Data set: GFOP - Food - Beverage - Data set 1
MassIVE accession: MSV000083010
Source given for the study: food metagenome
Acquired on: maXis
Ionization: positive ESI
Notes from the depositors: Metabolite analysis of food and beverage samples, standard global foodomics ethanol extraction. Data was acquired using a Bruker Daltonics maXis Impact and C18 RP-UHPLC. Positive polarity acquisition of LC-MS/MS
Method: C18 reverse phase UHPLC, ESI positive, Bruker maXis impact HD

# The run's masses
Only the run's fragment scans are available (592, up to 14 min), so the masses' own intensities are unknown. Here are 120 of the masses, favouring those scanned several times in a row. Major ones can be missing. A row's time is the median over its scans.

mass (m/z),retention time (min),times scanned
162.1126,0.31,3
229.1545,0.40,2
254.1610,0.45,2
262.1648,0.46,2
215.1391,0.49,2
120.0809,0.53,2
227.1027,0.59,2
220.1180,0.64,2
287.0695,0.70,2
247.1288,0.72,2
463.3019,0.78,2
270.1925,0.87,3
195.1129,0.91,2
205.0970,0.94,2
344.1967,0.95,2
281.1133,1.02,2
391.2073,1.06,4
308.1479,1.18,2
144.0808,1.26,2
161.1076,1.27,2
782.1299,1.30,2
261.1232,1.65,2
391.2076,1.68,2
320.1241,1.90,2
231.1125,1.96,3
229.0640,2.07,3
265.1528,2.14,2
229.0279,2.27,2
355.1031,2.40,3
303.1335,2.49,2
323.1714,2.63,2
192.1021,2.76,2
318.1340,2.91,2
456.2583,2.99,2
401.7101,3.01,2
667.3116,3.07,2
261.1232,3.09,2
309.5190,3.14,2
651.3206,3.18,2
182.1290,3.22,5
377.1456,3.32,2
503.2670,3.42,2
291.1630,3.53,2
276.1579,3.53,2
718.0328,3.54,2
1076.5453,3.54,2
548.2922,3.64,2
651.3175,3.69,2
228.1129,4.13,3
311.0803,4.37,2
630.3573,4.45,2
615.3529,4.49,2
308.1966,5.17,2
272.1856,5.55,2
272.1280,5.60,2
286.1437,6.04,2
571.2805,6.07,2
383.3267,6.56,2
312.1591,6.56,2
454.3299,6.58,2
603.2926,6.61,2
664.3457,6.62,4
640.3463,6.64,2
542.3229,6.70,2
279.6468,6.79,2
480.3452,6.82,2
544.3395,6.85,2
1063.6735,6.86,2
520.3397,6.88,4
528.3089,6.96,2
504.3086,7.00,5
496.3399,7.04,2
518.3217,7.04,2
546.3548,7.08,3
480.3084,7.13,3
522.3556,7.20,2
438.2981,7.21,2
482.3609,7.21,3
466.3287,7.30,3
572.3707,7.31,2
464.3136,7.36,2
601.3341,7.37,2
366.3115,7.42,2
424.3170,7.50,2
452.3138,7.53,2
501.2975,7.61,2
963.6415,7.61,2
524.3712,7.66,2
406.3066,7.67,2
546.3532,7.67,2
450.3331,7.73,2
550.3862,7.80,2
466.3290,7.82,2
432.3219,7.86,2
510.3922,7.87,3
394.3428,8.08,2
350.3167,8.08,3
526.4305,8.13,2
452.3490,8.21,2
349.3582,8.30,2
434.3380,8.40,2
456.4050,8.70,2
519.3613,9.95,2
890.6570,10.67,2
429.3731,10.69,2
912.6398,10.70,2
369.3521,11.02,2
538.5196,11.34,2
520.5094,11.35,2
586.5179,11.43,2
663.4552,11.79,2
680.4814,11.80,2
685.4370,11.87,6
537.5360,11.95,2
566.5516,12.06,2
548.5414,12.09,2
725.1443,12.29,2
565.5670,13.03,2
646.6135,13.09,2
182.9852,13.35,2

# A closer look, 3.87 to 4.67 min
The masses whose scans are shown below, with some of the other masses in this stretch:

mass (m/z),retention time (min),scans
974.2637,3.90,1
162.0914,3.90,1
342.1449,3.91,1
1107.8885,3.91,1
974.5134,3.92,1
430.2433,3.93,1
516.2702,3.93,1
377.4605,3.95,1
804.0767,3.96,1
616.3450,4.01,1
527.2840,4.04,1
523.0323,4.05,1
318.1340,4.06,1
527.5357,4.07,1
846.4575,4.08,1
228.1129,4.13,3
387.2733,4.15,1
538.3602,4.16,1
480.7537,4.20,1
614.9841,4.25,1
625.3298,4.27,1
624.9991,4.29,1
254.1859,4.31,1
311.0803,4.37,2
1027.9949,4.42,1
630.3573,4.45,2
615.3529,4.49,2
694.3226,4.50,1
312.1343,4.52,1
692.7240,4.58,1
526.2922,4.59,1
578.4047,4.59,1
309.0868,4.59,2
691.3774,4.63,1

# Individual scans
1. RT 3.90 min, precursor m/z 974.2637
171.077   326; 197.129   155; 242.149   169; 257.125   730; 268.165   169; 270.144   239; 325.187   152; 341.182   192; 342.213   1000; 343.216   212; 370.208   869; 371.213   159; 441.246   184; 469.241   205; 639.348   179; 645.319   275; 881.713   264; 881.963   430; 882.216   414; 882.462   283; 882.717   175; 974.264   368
By mass alone: 171.077 C7H11N2O3+. Formula: undetermined. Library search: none.

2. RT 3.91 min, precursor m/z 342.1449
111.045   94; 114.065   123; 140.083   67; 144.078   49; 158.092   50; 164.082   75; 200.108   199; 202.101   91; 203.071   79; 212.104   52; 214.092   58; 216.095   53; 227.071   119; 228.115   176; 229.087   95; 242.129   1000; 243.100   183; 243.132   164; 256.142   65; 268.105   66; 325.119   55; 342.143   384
Best ion formula, uncertain: C18H20N3O4+.
Peak assignments: 140.083 C6H10N3O+; 144.078 C5H10N3O2+; 158.092 C6H12N3O2+; 164.082 C8H10N3O+; 203.071 C12H11O3+; 227.071 C14H11O3+; 228.115 C15H16O2+•; 229.087 C14H13O3+; 242.129 C14H16N3O+; 243.100 C13H13N3O2+•; 325.119 C18H17N2O4+; 342.143 C18H20N3O4+ (precursor)

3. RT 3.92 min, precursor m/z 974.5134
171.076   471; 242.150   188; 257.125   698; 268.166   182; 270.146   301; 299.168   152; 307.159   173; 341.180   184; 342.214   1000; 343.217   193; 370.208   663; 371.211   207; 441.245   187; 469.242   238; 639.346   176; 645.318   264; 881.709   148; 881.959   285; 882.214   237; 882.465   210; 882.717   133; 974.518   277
By mass alone: 171.076 C7H11N2O3+. Formula: undetermined. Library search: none.

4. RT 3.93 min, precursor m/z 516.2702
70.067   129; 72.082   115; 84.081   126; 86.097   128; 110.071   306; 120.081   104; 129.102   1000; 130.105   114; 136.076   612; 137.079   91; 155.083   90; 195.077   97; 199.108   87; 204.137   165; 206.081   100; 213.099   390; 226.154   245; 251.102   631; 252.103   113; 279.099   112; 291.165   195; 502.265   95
By mass alone: 136.076 C8H10NO+, 129.102 C6H13N2O+, 120.081 C8H10N+, 110.071 C5H8N3+, 86.097 C5H12N+, 84.081 C5H10N+. Commonly read as 136.076 (tyrosine immonium), 110.071 (histidine immonium), though other structures fit. Formula: undetermined. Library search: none.

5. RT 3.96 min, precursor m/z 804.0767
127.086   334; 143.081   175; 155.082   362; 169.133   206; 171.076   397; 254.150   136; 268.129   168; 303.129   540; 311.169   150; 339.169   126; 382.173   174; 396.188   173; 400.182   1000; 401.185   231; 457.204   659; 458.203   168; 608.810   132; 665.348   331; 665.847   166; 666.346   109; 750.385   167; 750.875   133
By mass alone: 171.076 C7H11N2O3+, 155.082 C7H11N2O2+, 127.086 C6H11N2O+. Formula: undetermined. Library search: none.

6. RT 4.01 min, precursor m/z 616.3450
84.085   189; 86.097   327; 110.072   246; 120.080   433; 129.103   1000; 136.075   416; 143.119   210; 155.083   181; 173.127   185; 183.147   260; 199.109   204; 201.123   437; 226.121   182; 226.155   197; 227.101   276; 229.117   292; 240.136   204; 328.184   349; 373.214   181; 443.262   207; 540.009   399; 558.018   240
By mass alone: 129.103 C6H13N2O+, 86.097 C5H12N+. Commonly read as 86.097 (leucine or isoleucine immonium), though other structures fit. Formula: undetermined. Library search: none.

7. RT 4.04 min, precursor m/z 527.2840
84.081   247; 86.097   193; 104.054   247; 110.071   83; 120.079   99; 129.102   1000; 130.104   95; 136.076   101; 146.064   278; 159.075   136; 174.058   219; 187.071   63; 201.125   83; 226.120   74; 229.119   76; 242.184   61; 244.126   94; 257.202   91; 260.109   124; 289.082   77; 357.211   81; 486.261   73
Best ion formula, uncertain: C26H40N4NaO6+. Another ion of the same compound would help confirm this.
Peak assignments: 84.081 C5H10N+; 86.097 C5H12N+; 110.071 C5H8N3+; 120.079 C6H11NNa+; 129.102 C6H13N2O+; 136.076 C8H10NO+; 187.071 C7H11N2O4+; 201.125 C12H18NaO+; 229.119 C10H17N2O4+; 242.184 C10H25N3NaO2+; 244.126 C8H19N3NaO4+; 257.202 C17H25N2+; 289.082 C14H13N2O5+; 357.211 C14H30N4NaO5+; 486.261 C26H36N3O6+

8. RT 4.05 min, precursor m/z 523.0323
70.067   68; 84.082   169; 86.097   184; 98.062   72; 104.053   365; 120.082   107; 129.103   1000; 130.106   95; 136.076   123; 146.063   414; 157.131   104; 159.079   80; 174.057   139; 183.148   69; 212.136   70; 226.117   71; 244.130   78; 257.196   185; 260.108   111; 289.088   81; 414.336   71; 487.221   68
By mass alone: 136.076 C8H10NO+, 120.082 C8H10N+, 86.097 C5H12N+. Commonly read as 86.097 (leucine or isoleucine immonium), though other structures fit. Formula: undetermined. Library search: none.

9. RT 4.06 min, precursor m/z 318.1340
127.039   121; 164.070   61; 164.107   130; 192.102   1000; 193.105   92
Likely formula C17H19NO5 ([M+H]+, ion C17H20NO5+).
Peak assignments: 127.039 C6H7O3+; 164.070 C9H10NO2+; 164.107 C10H14NO+; 192.102 C11H14NO2+

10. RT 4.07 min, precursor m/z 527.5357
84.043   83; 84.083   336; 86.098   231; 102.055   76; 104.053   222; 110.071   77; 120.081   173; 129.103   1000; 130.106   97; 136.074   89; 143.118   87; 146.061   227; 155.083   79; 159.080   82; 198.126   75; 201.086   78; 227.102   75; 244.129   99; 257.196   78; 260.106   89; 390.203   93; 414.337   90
By mass alone: 143.118 C7H15N2O+, 129.103 C6H13N2O+, 120.081 C8H10N+, 110.071 C5H8N3+, 102.055 C4H8NO2+. Commonly read as 120.081 (phenylalanine immonium), though other structures fit. Formula: undetermined. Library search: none.

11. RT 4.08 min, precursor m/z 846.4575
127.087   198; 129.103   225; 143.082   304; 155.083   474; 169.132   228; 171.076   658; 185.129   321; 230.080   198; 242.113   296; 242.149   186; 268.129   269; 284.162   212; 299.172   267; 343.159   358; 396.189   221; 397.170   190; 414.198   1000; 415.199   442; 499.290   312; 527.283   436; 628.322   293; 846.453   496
By mass alone: 171.076 C7H11N2O3+, 143.082 C6H11N2O2+, 127.087 C6H11N2O+. Formula: undetermined. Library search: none.

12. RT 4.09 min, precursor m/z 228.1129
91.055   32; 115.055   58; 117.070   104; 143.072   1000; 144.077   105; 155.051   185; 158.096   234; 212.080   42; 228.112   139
Best ion formula, uncertain: C13H14N3O+. This spectrum alone may not be enough to confirm it.
Peak assignments: 115.055 C9H7+; 117.070 C9H9+; 143.072 C10H9N+•; 158.096 C11H12N+; 228.112 C13H14N3O+ (precursor)

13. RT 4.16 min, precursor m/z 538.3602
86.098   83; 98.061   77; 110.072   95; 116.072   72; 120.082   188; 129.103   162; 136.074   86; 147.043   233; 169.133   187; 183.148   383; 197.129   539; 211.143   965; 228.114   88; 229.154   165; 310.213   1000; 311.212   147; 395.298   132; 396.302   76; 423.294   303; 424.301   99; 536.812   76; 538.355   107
Likely formula C27H47N5O6 ([M+H]+, ion C27H48N5O6+).
Peak assignments: 98.061 C5H8NO+; 110.072 C5H8N3+; 129.103 C6H13N2O+; 147.043 C9H7O2+; 197.129 C10H17N2O2+; 228.114 C13H14N3O+; 229.154 C11H21N2O3+; 310.213 C16H28N3O3+; 396.302 C25H38N3O+; 538.355 C27H48N5O6+ (precursor)

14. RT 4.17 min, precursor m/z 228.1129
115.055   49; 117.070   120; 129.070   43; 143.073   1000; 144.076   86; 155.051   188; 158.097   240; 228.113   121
Likely formula C13H13N3O ([M+H]+, ion C13H14N3O+).
Possible structures for C13H13N3O [M+H]+ (probability): 0.11 CN1C(=CC=Cc2ccccc2)C(=O)N=C1N (in silico); 0.89 something else
Peak assignments: 115.055 C9H7+; 117.070 C9H9+; 129.070 C10H9+; 143.073 C10H9N+•; 158.097 C11H12N+; 228.113 C13H14N3O+ (precursor)

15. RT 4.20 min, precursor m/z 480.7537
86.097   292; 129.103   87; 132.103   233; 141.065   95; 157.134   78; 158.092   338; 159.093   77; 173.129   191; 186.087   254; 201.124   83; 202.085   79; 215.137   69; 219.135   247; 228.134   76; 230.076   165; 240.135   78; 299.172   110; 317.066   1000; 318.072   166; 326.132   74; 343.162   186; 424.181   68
By mass alone: 157.134 C8H17N2O+, 86.097 C5H12N+. Formula: undetermined. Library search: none.

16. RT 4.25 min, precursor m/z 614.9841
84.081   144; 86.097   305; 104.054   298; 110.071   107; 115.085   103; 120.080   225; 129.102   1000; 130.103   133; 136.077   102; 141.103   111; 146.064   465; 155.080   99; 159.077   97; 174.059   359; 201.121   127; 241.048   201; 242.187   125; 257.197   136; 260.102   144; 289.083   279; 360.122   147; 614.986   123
By mass alone: 159.077 C6H11N2O3+, 141.103 C7H13N2O+, 129.102 C6H13N2O+, 120.080 C8H10N+, 110.071 C5H8N3+, 84.081 C5H10N+. Commonly read as 120.080 (phenylalanine immonium), though other structures fit. Formula: undetermined. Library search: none.

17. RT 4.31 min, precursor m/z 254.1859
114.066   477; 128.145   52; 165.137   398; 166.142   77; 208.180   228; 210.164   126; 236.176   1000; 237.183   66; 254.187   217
Likely formula C13H23N3O2 ([M+H]+, ion C13H24N3O2+).
Peak assignments: 114.066 C4H8N3O+; 236.176 C13H22N3O+; 254.187 C13H24N3O2+ (precursor)

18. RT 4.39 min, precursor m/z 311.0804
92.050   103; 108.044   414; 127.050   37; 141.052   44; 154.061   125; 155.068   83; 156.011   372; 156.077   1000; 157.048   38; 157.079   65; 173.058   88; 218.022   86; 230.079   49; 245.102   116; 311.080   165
Likely Sulfadimethoxine, COc1cc(NS(=O)(=O)c2ccc(N)cc2)nc(OC)n1 (C12H14N4O4S, [M+H]+).
Possible structures for C12H14N4O4S [M+H]+ (probability): 0.79 Sulfadimethoxine, COc1cc(NS(=O)(=O)c2ccc(N)cc2)nc(OC)n1; 0.09 sulphamoprine, COc1cc(OC)nc(NS(=O)(=O)c2ccc(N)cc2)n1; 0.05 Sulfadoxine, COc1ncnc(NS(=O)(=O)c2ccc(N)cc2)c1OC; 0.07 something else
Peak assignments: 92.050 C6H6N+ (*c1ccc(N)cc1); 108.044 C6H6NO+; 154.061 C6H8N3O2+ (*Nc1cc(OC)nc(OC)n1); 156.011 C6H6NO2S+ (*S(=O)(=O)c1ccc(N)cc1); 156.077 C6H10N3O2+ (*Nc1cc(OC)nc(OC)n1); 218.022 C6H8N3O4S+ (*S(=O)(=O)Nc1cc(OC)nc(OC)n1); 311.080 C12H15N4O4S+ (precursor)

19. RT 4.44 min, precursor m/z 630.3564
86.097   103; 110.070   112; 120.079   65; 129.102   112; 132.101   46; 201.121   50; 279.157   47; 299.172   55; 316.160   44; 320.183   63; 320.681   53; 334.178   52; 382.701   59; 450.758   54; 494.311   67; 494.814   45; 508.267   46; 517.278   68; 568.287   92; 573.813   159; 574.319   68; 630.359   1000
By mass alone: 86.097 C5H12N+. Commonly read as 86.097 (leucine or isoleucine immonium), though other structures fit. Formula: undetermined. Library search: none.

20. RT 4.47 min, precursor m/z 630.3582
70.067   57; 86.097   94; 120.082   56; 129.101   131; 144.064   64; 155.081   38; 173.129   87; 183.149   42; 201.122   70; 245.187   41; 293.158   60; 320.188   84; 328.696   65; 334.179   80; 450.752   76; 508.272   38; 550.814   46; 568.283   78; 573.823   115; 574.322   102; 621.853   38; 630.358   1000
By mass alone: 86.097 C5H12N+. Commonly read as 86.097 (leucine or isoleucine immonium), though other structures fit. Formula: undetermined. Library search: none.

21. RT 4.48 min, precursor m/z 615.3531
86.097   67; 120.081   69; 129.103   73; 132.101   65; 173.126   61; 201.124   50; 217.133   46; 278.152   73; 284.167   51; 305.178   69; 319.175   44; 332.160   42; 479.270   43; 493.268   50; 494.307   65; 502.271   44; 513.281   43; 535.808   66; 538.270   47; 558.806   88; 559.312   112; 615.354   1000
By mass alone: 129.103 C6H13N2O+, 120.081 C8H10N+, 86.097 C5H12N+. Commonly read as 120.081 (phenylalanine immonium), 86.097 (leucine or isoleucine immonium), though other structures fit. Formula: undetermined. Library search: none.

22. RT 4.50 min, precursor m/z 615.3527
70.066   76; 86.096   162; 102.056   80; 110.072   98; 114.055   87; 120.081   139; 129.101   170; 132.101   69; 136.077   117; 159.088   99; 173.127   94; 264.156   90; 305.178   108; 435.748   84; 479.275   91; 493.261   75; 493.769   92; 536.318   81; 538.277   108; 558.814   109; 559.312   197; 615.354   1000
By mass alone: 120.081 C8H10N+, 114.055 C5H8NO2+, 86.096 C5H12N+, 70.066 C4H8N+. Commonly read as 120.081 (phenylalanine immonium), 86.096 (leucine or isoleucine immonium), 70.066 (proline immonium), though other structures fit. Formula: undetermined. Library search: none.

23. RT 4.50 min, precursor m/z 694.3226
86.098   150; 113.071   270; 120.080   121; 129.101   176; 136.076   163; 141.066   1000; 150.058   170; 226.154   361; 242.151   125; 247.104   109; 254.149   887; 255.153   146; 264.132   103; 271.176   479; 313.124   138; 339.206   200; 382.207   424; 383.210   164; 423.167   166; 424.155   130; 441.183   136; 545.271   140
By mass alone: 141.066 C6H9N2O2+, 136.076 C8H10NO+, 120.080 C8H10N+, 113.071 C5H9N2O+. Commonly read as 136.076 (tyrosine immonium), though other structures fit. Formula: undetermined. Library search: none.

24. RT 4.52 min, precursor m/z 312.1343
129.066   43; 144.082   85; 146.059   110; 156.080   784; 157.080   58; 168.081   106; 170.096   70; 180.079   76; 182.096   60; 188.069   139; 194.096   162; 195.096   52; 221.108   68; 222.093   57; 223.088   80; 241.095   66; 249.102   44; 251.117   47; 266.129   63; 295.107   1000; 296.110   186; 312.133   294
Ion formula C17H18N3O3+; adduct and structure open.
Peak assignments: 129.066 C5H9N2O2+; 156.080 C11H10N+; 168.081 C12H10N+; 182.096 C13H12N+; 194.096 C14H12N+; 221.108 C15H13N2+; 249.102 C16H13N2O+; 266.129 C16H16N3O+; 295.107 C17H15N2O3+; 312.133 C17H18N3O3+ (precursor)

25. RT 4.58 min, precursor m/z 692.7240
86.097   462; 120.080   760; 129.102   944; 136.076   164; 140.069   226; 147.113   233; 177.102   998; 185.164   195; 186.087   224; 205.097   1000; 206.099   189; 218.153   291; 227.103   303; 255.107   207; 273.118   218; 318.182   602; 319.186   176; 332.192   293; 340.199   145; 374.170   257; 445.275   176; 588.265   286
By mass alone: 147.113 C6H15N2O2+, 136.076 C8H10NO+, 129.102 C6H13N2O+, 120.080 C8H10N+, 86.097 C5H12N+. Commonly read as 136.076 (tyrosine immonium), 120.080 (phenylalanine immonium), 86.097 (leucine or isoleucine immonium), though other structures fit. Formula: undetermined. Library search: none.

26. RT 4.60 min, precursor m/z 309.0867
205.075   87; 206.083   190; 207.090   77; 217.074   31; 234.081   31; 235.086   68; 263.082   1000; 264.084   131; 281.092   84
Likely Flazin, O=C(O)c1cc2c([nH]c3ccccc32)c(-c2ccc(CO)o2)n1 (C17H12N2O4, [M+H]+).
Possible structures for C17H12N2O4 [M+H]+ (probability): 0.81 Flazin, O=C(O)c1cc2c([nH]c3ccccc32)c(-c2ccc(CO)o2)n1; 0.19 something else
Peak assignments: 235.086 C15H11N2O+; 263.082 C16H11N2O2+; 281.092 C16H13N2O3+

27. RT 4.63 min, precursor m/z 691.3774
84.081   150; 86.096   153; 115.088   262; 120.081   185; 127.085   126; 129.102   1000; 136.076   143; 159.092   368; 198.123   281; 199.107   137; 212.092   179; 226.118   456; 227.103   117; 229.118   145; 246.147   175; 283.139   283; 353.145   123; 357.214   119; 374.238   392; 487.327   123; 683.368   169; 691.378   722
Best ion formula, uncertain: C32H51N8O9+.
Peak assignments: 84.081 C5H10N+; 86.096 C5H12N+; 120.081 C8H10N+; 129.102 C6H13N2O+; 136.076 C8H10NO+; 159.092 C10H11N2+; 198.123 C9H16N3O2+; 199.107 C9H15N2O3+; 212.092 C10H14NO4+; 226.118 C8H14N6O2+•; 229.118 C10H17N2O4+; 246.147 C11H16N7+; 353.145 C15H21N4O6+; 374.238 C14H30N8O4+•; 691.378 C32H51N8O9+ (precursor)

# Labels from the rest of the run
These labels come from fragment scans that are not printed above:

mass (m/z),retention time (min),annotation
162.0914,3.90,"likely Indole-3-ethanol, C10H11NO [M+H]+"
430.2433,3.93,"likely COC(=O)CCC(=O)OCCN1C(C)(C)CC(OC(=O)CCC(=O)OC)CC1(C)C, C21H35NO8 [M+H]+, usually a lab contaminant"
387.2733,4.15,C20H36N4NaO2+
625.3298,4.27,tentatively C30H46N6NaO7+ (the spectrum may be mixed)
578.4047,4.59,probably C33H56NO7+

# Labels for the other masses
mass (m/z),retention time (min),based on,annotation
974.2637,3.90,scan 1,unknown
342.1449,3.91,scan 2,tentatively C18H20N3O4+
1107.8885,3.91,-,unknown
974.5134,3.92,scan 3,unknown
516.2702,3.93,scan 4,unknown
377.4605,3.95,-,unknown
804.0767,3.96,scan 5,unknown
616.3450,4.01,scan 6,unknown
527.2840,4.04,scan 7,tentatively C26H40N4NaO6+
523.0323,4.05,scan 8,unknown
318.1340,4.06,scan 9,probably C17H19NO5 [M+H]+
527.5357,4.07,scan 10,unknown
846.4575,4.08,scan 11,unknown
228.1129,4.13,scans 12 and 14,probably C13H13N3O [M+H]+
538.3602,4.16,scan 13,probably C27H47N5O6 [M+H]+
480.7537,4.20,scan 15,unknown
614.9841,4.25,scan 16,unknown
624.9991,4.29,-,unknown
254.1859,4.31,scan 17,probably C13H23N3O2 [M+H]+
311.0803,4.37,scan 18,"likely Sulfadimethoxine, C12H14N4O4S [M+H]+, often an added standard"
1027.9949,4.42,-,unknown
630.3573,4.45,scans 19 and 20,unknown
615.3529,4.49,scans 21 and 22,unknown
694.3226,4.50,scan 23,unknown
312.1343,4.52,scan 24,C17H18N3O3+
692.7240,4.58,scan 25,unknown
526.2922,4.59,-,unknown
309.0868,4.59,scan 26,"likely Flazin, C17H12N2O4 [M+H]+"
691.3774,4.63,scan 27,tentatively C32H51N8O9+